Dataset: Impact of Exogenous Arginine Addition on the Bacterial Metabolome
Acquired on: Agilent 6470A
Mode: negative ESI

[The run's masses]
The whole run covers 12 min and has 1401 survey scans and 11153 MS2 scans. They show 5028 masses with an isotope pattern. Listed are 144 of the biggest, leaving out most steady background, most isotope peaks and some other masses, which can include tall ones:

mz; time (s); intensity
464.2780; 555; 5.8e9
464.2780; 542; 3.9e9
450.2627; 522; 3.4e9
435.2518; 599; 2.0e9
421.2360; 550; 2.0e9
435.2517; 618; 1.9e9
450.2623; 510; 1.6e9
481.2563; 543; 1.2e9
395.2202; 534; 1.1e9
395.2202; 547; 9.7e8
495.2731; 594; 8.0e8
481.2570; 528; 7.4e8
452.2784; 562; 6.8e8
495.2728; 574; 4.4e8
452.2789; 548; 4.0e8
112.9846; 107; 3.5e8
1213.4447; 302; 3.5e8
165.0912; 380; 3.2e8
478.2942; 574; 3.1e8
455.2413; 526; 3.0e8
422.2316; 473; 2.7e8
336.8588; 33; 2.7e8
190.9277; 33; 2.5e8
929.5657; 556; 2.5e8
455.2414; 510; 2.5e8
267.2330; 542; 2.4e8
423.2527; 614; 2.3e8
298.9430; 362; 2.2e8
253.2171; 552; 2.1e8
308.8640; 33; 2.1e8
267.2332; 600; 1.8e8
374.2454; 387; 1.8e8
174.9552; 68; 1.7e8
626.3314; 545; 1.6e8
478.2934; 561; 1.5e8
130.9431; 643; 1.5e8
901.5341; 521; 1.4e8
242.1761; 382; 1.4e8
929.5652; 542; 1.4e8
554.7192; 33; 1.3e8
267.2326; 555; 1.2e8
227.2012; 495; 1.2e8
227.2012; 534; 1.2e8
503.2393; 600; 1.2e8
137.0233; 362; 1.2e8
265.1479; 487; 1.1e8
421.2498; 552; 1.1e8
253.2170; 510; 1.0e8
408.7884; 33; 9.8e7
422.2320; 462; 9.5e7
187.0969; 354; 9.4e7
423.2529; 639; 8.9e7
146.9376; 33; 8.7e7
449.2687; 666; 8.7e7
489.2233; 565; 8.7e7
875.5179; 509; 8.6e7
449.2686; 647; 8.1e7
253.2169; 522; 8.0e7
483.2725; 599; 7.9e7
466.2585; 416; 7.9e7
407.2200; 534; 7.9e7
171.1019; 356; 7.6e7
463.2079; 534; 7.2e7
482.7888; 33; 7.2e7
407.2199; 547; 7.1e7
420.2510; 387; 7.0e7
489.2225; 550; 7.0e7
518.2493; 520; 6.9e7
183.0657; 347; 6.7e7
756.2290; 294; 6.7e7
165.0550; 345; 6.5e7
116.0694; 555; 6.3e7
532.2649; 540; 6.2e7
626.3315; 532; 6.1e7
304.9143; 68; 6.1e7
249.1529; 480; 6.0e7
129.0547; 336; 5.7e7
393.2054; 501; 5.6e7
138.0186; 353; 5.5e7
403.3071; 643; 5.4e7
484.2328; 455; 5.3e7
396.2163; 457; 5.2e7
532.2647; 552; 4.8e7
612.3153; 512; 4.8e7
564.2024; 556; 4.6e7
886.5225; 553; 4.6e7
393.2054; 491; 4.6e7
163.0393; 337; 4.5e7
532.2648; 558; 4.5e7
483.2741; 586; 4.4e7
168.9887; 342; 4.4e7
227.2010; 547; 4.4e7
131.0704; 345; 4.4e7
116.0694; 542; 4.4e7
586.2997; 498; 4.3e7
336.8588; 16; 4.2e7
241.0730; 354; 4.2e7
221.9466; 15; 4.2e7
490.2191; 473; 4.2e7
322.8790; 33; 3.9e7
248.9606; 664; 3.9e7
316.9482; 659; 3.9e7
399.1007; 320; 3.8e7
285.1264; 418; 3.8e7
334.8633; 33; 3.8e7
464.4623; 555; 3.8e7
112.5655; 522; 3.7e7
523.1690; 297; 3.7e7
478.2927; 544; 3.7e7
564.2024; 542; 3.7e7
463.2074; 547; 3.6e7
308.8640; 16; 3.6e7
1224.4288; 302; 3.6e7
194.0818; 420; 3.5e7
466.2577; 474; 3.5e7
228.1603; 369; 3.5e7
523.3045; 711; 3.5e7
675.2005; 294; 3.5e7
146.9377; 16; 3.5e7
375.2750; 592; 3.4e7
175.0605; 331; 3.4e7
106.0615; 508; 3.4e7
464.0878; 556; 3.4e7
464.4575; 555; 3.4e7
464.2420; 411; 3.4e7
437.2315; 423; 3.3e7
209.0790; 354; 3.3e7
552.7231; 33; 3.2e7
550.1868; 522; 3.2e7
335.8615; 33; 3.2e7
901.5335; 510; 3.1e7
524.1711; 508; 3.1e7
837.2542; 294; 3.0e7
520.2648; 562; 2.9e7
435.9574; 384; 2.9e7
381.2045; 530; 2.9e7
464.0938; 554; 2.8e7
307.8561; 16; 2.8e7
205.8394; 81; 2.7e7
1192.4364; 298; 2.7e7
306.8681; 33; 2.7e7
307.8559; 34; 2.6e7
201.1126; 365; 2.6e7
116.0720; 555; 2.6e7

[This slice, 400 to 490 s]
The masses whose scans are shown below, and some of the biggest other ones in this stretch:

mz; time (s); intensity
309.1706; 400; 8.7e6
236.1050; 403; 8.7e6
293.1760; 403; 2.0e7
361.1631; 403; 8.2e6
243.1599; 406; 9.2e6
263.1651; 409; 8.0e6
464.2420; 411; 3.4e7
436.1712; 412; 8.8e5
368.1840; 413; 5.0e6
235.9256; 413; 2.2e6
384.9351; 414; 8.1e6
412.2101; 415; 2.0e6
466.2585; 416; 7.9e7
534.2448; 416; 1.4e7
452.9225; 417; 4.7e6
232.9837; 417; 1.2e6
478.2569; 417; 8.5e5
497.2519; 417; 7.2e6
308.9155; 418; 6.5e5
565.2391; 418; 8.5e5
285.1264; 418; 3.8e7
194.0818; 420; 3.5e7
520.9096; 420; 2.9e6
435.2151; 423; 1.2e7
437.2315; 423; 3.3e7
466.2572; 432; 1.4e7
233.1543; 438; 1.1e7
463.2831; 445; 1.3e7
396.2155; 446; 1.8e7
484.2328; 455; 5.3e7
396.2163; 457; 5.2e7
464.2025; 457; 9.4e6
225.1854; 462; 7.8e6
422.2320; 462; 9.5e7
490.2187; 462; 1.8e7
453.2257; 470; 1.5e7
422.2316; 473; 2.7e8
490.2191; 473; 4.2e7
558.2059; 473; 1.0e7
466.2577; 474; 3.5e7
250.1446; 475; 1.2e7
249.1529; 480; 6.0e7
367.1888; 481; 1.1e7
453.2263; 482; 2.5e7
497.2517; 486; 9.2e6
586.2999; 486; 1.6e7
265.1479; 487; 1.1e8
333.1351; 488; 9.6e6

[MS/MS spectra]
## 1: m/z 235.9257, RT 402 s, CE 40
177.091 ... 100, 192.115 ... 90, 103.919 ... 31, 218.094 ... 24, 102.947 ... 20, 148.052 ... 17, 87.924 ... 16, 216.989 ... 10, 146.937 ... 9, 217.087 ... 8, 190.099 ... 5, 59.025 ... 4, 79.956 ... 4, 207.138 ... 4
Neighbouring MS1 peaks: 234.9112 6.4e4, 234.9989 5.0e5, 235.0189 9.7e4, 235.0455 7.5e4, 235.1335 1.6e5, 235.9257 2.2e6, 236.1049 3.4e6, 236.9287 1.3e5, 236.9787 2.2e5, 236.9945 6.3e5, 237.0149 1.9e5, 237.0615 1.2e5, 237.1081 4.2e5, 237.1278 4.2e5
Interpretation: Probably not a sample metabolite as such: iron adduct ion, FeC4H4O8-. (p = 0.58) The spectrum may be mixed.

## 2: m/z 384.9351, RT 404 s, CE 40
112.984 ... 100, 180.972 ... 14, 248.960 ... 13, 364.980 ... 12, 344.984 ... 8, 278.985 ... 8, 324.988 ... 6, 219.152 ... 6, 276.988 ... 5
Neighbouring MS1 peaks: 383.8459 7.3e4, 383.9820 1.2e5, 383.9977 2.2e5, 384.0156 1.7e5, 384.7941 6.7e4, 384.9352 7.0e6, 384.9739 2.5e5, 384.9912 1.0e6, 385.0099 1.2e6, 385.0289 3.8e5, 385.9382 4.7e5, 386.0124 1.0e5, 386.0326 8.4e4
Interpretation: Probably not a sample metabolite as such: salt cluster ion, C6O6F9Na2-. (p = 0.96)

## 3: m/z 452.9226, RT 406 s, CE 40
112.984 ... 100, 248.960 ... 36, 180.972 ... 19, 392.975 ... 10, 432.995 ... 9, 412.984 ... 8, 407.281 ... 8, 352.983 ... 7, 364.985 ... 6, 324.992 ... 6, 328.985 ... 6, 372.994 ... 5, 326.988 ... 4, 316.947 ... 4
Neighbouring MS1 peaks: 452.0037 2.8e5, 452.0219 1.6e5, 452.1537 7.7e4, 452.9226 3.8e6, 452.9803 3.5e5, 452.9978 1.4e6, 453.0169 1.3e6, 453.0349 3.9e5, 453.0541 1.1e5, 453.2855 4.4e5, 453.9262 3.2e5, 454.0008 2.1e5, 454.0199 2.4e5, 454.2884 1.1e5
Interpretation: Likely inorganic or metal-containing ion. (p = 0.80) The spectrum may be mixed.

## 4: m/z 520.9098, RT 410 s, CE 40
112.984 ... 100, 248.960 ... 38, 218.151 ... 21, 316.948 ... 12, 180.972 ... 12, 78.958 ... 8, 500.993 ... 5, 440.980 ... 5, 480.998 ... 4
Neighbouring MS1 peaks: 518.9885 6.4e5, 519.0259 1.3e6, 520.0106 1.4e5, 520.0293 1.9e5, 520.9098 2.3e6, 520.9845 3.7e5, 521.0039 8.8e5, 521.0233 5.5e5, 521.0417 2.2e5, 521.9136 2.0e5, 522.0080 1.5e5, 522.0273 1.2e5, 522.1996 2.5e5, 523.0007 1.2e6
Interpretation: Likely inorganic or metal-containing ion. (p = 0.80)

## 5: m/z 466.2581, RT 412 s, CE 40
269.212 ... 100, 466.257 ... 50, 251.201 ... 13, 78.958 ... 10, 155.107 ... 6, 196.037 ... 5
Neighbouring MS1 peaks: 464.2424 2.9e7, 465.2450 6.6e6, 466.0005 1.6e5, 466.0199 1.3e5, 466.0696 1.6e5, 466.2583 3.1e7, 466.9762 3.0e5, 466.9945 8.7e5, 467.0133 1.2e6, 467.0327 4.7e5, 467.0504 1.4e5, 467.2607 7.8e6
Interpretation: Ion formula C21H41NO8P-; adduct and structure open. (p = 0.99).
Assigned peaks: 78.958 O3P- | 155.107 C9H15O2- | 196.037 C5H11NO5P- | 251.201 C16H27O2- | 269.212 C16H29O3- | 466.257 C21H41NO8P- precursor

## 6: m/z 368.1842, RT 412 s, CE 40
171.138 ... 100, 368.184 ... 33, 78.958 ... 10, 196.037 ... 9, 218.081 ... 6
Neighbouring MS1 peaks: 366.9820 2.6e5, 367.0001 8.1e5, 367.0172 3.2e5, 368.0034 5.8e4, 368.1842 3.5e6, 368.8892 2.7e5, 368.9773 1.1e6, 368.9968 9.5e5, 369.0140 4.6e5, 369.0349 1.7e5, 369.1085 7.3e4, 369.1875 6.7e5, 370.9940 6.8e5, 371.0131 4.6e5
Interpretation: Fragments are those of a lysophosphatidylethanolamine. Mass fits LPE 10:0, C15H32NO7P, as [M-H]-.
Assigned peaks: 78.958 O3P- | 171.138 C10H19O2- | 196.037 C5H11NO5P- | 368.184 C15H31NO7P- precursor

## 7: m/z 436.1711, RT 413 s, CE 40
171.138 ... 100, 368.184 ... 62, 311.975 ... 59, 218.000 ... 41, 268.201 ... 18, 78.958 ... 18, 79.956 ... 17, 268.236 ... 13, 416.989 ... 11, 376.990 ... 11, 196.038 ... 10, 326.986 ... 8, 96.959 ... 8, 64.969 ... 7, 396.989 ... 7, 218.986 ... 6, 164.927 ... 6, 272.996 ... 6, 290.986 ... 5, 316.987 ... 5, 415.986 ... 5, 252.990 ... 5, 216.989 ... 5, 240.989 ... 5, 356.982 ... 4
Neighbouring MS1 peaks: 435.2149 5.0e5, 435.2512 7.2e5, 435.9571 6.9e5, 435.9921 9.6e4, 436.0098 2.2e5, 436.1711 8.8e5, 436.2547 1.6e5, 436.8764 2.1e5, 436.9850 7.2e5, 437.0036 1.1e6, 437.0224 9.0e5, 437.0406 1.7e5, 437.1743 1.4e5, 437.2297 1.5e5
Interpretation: Elutes with scan 6, and together they fit one molecule, C15H32NO7P, as [M-H]- there and [M-H+HCOONa]- here. Probably LPE 10:0, C15H32NO7P, as [M-H+HCOONa]-. Another ion of the same compound would help confirm this. (p = 0.77) The spectrum may be mixed.
Assigned peaks: 78.958 O3P- | 171.138 C10H19O2- | 368.184 C15H31NO7P- (CHNaO2 lost)

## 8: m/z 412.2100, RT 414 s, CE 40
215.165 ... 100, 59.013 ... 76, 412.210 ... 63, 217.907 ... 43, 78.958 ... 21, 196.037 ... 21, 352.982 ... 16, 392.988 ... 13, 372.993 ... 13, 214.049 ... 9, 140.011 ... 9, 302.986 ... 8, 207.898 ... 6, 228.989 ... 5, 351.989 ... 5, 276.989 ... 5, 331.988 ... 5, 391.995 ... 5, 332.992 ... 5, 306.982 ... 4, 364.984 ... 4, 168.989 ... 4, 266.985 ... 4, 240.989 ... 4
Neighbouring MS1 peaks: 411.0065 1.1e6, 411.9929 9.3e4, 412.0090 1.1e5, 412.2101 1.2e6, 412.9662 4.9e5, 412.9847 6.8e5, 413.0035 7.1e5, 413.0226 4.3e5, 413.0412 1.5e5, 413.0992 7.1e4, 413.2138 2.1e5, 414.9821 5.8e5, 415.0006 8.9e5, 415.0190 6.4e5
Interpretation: Ion formula C17H35NO8P-; adduct and structure open. (p = 0.97).
Assigned peaks: 59.013 C2H3O2- | 78.958 O3P- | 140.011 C2H7NO4P- | 168.989 C3H6O6P- | 196.037 C5H11NO5P- | 215.165 C12H23O3- | 412.210 C17H35NO8P- precursor

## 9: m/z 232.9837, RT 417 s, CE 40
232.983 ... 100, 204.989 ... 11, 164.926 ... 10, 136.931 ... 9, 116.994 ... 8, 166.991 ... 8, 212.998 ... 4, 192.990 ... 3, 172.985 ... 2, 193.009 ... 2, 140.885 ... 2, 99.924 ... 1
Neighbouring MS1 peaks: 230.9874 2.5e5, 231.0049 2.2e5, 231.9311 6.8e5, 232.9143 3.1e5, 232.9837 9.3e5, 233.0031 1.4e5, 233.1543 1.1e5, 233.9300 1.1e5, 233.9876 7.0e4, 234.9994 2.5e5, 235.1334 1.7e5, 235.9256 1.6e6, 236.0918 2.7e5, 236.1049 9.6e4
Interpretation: Best ion formula, uncertain: C7F7O-.

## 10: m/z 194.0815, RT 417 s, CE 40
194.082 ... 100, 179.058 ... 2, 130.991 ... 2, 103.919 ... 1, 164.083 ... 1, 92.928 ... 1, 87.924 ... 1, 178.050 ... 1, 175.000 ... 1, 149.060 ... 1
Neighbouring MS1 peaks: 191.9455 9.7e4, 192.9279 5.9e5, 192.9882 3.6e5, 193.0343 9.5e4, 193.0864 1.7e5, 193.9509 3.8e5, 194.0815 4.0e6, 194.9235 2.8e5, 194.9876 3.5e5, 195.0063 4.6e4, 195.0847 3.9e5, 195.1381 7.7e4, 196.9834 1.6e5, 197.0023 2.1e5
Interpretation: Likely formula C10H13NO3 ([M-H]-, ion C10H12NO3-).

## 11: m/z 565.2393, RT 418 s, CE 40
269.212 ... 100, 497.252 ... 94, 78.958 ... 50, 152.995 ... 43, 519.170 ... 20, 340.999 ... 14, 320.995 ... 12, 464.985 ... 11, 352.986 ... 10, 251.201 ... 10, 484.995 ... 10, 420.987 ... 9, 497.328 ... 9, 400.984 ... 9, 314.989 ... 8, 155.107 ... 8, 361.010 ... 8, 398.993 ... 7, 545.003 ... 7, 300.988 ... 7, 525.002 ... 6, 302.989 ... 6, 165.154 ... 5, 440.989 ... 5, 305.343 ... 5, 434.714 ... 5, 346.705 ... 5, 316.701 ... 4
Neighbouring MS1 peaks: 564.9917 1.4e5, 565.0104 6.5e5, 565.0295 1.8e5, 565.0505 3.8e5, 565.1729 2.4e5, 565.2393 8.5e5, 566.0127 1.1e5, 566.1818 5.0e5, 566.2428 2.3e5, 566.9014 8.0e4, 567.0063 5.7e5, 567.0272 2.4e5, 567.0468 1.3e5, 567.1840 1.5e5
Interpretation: Best ion formula, uncertain: C23H43NaO12P-. Another ion of the same compound would help confirm this. (p = 0.61) The spectrum may be mixed.
Assigned peaks: 78.958 O3P- | 155.107 C9H15O2- | 251.201 C16H27O2- | 269.212 C16H29O3- | 320.995 C8H11NaO10P- | 352.986 C8H11NaO12P-

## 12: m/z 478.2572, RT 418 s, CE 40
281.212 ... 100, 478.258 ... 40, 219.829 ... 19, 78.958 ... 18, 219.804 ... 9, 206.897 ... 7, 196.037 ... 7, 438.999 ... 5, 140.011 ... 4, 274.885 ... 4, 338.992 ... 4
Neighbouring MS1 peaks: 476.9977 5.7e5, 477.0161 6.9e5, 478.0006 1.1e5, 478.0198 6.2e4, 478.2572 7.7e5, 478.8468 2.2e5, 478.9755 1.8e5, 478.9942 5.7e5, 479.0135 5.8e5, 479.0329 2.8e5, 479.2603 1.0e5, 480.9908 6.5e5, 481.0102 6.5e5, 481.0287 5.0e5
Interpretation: Ranked ion formulas (unconfirmed): C22H41NO8P-, score 0.40. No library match. The spectrum may be mixed.

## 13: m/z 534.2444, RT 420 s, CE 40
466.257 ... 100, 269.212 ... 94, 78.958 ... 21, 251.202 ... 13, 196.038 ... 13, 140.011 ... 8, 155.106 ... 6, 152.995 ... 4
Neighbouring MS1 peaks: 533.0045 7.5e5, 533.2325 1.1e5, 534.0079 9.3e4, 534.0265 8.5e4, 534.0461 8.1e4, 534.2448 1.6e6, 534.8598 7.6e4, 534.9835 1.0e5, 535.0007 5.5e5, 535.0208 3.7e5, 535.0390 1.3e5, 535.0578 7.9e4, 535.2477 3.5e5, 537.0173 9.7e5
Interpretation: Probably PE 16:0, C21H42NO8P, as [M-H+HCOONa]-. Another ion of the same compound would help confirm this. (p = 0.83).
Assigned peaks: 78.958 O3P- | 155.106 C9H15O2- | 251.202 C16H27O2- | 269.212 C16H29O3-

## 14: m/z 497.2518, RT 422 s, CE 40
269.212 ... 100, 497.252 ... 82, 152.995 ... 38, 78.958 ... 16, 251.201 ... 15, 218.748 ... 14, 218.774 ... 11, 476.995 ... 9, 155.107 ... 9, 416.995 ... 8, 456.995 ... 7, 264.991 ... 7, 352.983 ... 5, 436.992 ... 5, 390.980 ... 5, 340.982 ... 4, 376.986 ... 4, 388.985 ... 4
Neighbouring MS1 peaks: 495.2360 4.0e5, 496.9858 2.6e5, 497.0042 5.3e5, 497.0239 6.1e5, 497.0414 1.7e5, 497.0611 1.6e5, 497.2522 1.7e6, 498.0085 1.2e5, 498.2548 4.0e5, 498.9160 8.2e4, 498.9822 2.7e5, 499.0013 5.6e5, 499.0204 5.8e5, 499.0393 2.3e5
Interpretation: Best ion formula, uncertain: C22H42O10P-. The spectrum may be mixed.
Assigned peaks: 78.958 O3P- | 152.995 C3H6O5P- | 155.107 C9H15O2- | 251.201 C16H27O2- | 269.212 C16H29O3- | 497.252 C22H42O10P- precursor

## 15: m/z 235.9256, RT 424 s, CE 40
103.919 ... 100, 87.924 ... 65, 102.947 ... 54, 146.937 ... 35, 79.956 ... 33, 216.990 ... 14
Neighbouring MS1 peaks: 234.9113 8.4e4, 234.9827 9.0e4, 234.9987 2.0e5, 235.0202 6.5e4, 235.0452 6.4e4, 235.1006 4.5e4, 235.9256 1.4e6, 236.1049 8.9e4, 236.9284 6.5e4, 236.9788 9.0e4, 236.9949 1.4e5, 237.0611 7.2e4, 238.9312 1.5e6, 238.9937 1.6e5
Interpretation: Likely inorganic or metal-containing ion. (p = 0.80)

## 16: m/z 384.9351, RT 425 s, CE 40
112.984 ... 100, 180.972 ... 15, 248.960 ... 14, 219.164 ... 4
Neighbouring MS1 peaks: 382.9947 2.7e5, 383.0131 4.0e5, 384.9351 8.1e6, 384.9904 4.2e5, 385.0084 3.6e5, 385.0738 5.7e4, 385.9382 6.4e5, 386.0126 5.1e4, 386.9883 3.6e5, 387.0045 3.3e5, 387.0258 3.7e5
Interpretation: Probably not a sample metabolite as such: salt cluster ion, C6O6F9Na2-. (p = 0.96)

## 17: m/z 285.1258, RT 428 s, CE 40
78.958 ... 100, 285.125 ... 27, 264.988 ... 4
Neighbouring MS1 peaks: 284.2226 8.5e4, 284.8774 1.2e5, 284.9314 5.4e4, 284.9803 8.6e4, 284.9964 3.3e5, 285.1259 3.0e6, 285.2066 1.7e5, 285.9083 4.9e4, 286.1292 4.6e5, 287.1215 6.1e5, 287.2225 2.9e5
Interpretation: Likely formula C14H23O4P ([M-H]-, ion C14H22O4P-). (p = 0.77). Class: Organic phosphoric acids and derivatives.
Assigned peaks: 78.958 O3P- | 285.125 C14H22O4P- precursor
Chance of each structure for C14H23O4P [M-H]-: (4-octylphenyl) dihydrogen phosphate, CCCCCCCCc1ccc(OP(=O)(O)O)cc1, p=0.09 | (2,4-ditert-butylphenyl) dihydrogen phosphate, CC(C)(C)c1ccc(OP(=O)(O)O)c(C(C)(C)C)c1, p=0.07 | other, p=0.84

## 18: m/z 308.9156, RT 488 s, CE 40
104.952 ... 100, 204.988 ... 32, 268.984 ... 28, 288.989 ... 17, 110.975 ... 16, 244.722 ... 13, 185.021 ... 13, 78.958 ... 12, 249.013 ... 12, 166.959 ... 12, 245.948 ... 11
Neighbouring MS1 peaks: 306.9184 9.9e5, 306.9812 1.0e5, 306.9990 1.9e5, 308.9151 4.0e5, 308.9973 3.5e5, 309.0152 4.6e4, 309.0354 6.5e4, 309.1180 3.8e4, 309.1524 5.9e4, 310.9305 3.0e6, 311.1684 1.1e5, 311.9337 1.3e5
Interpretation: Likely inorganic or metal-containing ion. (p = 0.65) The spectrum may be mixed.

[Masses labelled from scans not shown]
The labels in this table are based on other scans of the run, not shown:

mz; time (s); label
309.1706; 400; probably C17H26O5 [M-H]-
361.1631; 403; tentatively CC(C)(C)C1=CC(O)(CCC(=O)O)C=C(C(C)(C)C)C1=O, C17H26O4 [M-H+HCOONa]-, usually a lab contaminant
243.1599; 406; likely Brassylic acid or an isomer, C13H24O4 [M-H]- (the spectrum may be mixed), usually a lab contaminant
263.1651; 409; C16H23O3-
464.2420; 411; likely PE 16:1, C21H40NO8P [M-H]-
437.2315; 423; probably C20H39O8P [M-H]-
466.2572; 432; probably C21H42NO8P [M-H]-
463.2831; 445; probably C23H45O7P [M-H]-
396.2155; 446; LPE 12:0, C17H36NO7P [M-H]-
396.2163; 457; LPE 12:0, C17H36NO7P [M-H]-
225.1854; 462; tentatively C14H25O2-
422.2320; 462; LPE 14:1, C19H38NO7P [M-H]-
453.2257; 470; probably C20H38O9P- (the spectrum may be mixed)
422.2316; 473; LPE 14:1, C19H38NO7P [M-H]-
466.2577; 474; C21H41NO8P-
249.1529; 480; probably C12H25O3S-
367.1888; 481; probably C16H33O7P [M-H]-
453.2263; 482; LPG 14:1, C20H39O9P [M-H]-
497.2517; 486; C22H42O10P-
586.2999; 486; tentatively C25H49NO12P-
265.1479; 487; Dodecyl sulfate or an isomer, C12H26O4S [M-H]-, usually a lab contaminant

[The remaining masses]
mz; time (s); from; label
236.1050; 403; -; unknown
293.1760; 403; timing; probably [M-H]- of the molecule that gives 361.1631 (tentatively CC(C)(C)C1=CC(O)(CCC(=O)O)C=C(C(C)(C)C)C1=O), usually a lab contaminant
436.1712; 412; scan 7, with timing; probably [M-H+HCOONa]- of the molecule that gives 368.1840 (LPE 10:0)
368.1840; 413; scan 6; LPE 10:0, C15H32NO7P [M-H]-
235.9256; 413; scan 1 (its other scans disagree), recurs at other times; probably an iron adduct ion (perhaps background, or a peak's tail)
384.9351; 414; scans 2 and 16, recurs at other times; probably a salt cluster ion (perhaps background, or a peak's tail)
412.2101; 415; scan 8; C17H35NO8P-
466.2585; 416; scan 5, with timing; probably [M-H]- of the molecule that gives 534.2448 (likely PE 16:0)
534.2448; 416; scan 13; likely PE 16:0, C21H42NO8P [M-H+HCOONa]-
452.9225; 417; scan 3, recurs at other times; probably an inorganic or metal-containing ion (perhaps background, or a peak's tail)
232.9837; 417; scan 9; tentatively C7F7O-
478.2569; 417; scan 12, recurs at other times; unknown (perhaps background, or a peak's tail)
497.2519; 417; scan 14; tentatively C22H42O10P- (the spectrum may be mixed)
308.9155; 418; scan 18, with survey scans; probably an isotope peak of 306.9188
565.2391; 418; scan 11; tentatively C23H43NaO12P- (the spectrum may be mixed)
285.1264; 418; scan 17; probably C14H23O4P [M-H]-
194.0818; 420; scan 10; probably C10H13NO3 [M-H]-
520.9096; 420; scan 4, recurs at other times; probably an inorganic or metal-containing ion (perhaps background, or a peak's tail)
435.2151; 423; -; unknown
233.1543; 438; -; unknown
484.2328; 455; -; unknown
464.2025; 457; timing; probably [M-H+HCOONa]- of the molecule that gives 396.2163 (LPE 12:0)
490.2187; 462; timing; probably [M-H+HCOONa]- of the molecule that gives 422.2320 (LPE 14:1)
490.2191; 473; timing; probably [M-H+HCOONa]- of the molecule that gives 422.2316 (LPE 14:1)
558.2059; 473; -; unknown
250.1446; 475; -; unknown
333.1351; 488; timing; probably [M-H+HCOONa]- of the molecule that gives 265.1479 (Dodecyl sulfate or an isomer), usually a lab contaminant

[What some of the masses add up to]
- At 403 s, 2 masses probably come from one molecule, tentatively CC(C)(C)C1=CC(O)(CCC(=O)O)C=C(C(C)(C)C)C1=O (C17H26O4), usually a lab contaminant: 361.1631 [M-H+HCOONa]- and 293.1760 [M-H]-.
- At 413 s, 2 masses probably come from one molecule, LPE 10:0 (C15H32NO7P): 368.1840 [M-H]- and 436.1712 [M-H+HCOONa]-.
- At 416 s, 2 masses probably come from one molecule, likely PE 16:0 (C21H42NO8P): 534.2448 [M-H+HCOONa]- and 466.2585 [M-H]-.
- At 457 s, 2 masses probably come from one molecule, LPE 12:0 (C17H36NO7P): 396.2163 [M-H]- and 464.2025 [M-H+HCOONa]-.
- At 462 s, 2 masses probably come from one molecule, LPE 14:1 (C19H38NO7P): 422.2320 [M-H]- and 490.2187 [M-H+HCOONa]-.
- At 473 s, 2 masses probably come from one molecule, LPE 14:1 (C19H38NO7P): 422.2316 [M-H]- and 490.2191 [M-H+HCOONa]-.
- At 487 s, 2 masses probably come from one molecule, Dodecyl sulfate or an isomer (C12H26O4S), usually a lab contaminant: 265.1479 [M-H]- and 333.1351 [M-H+HCOONa]-.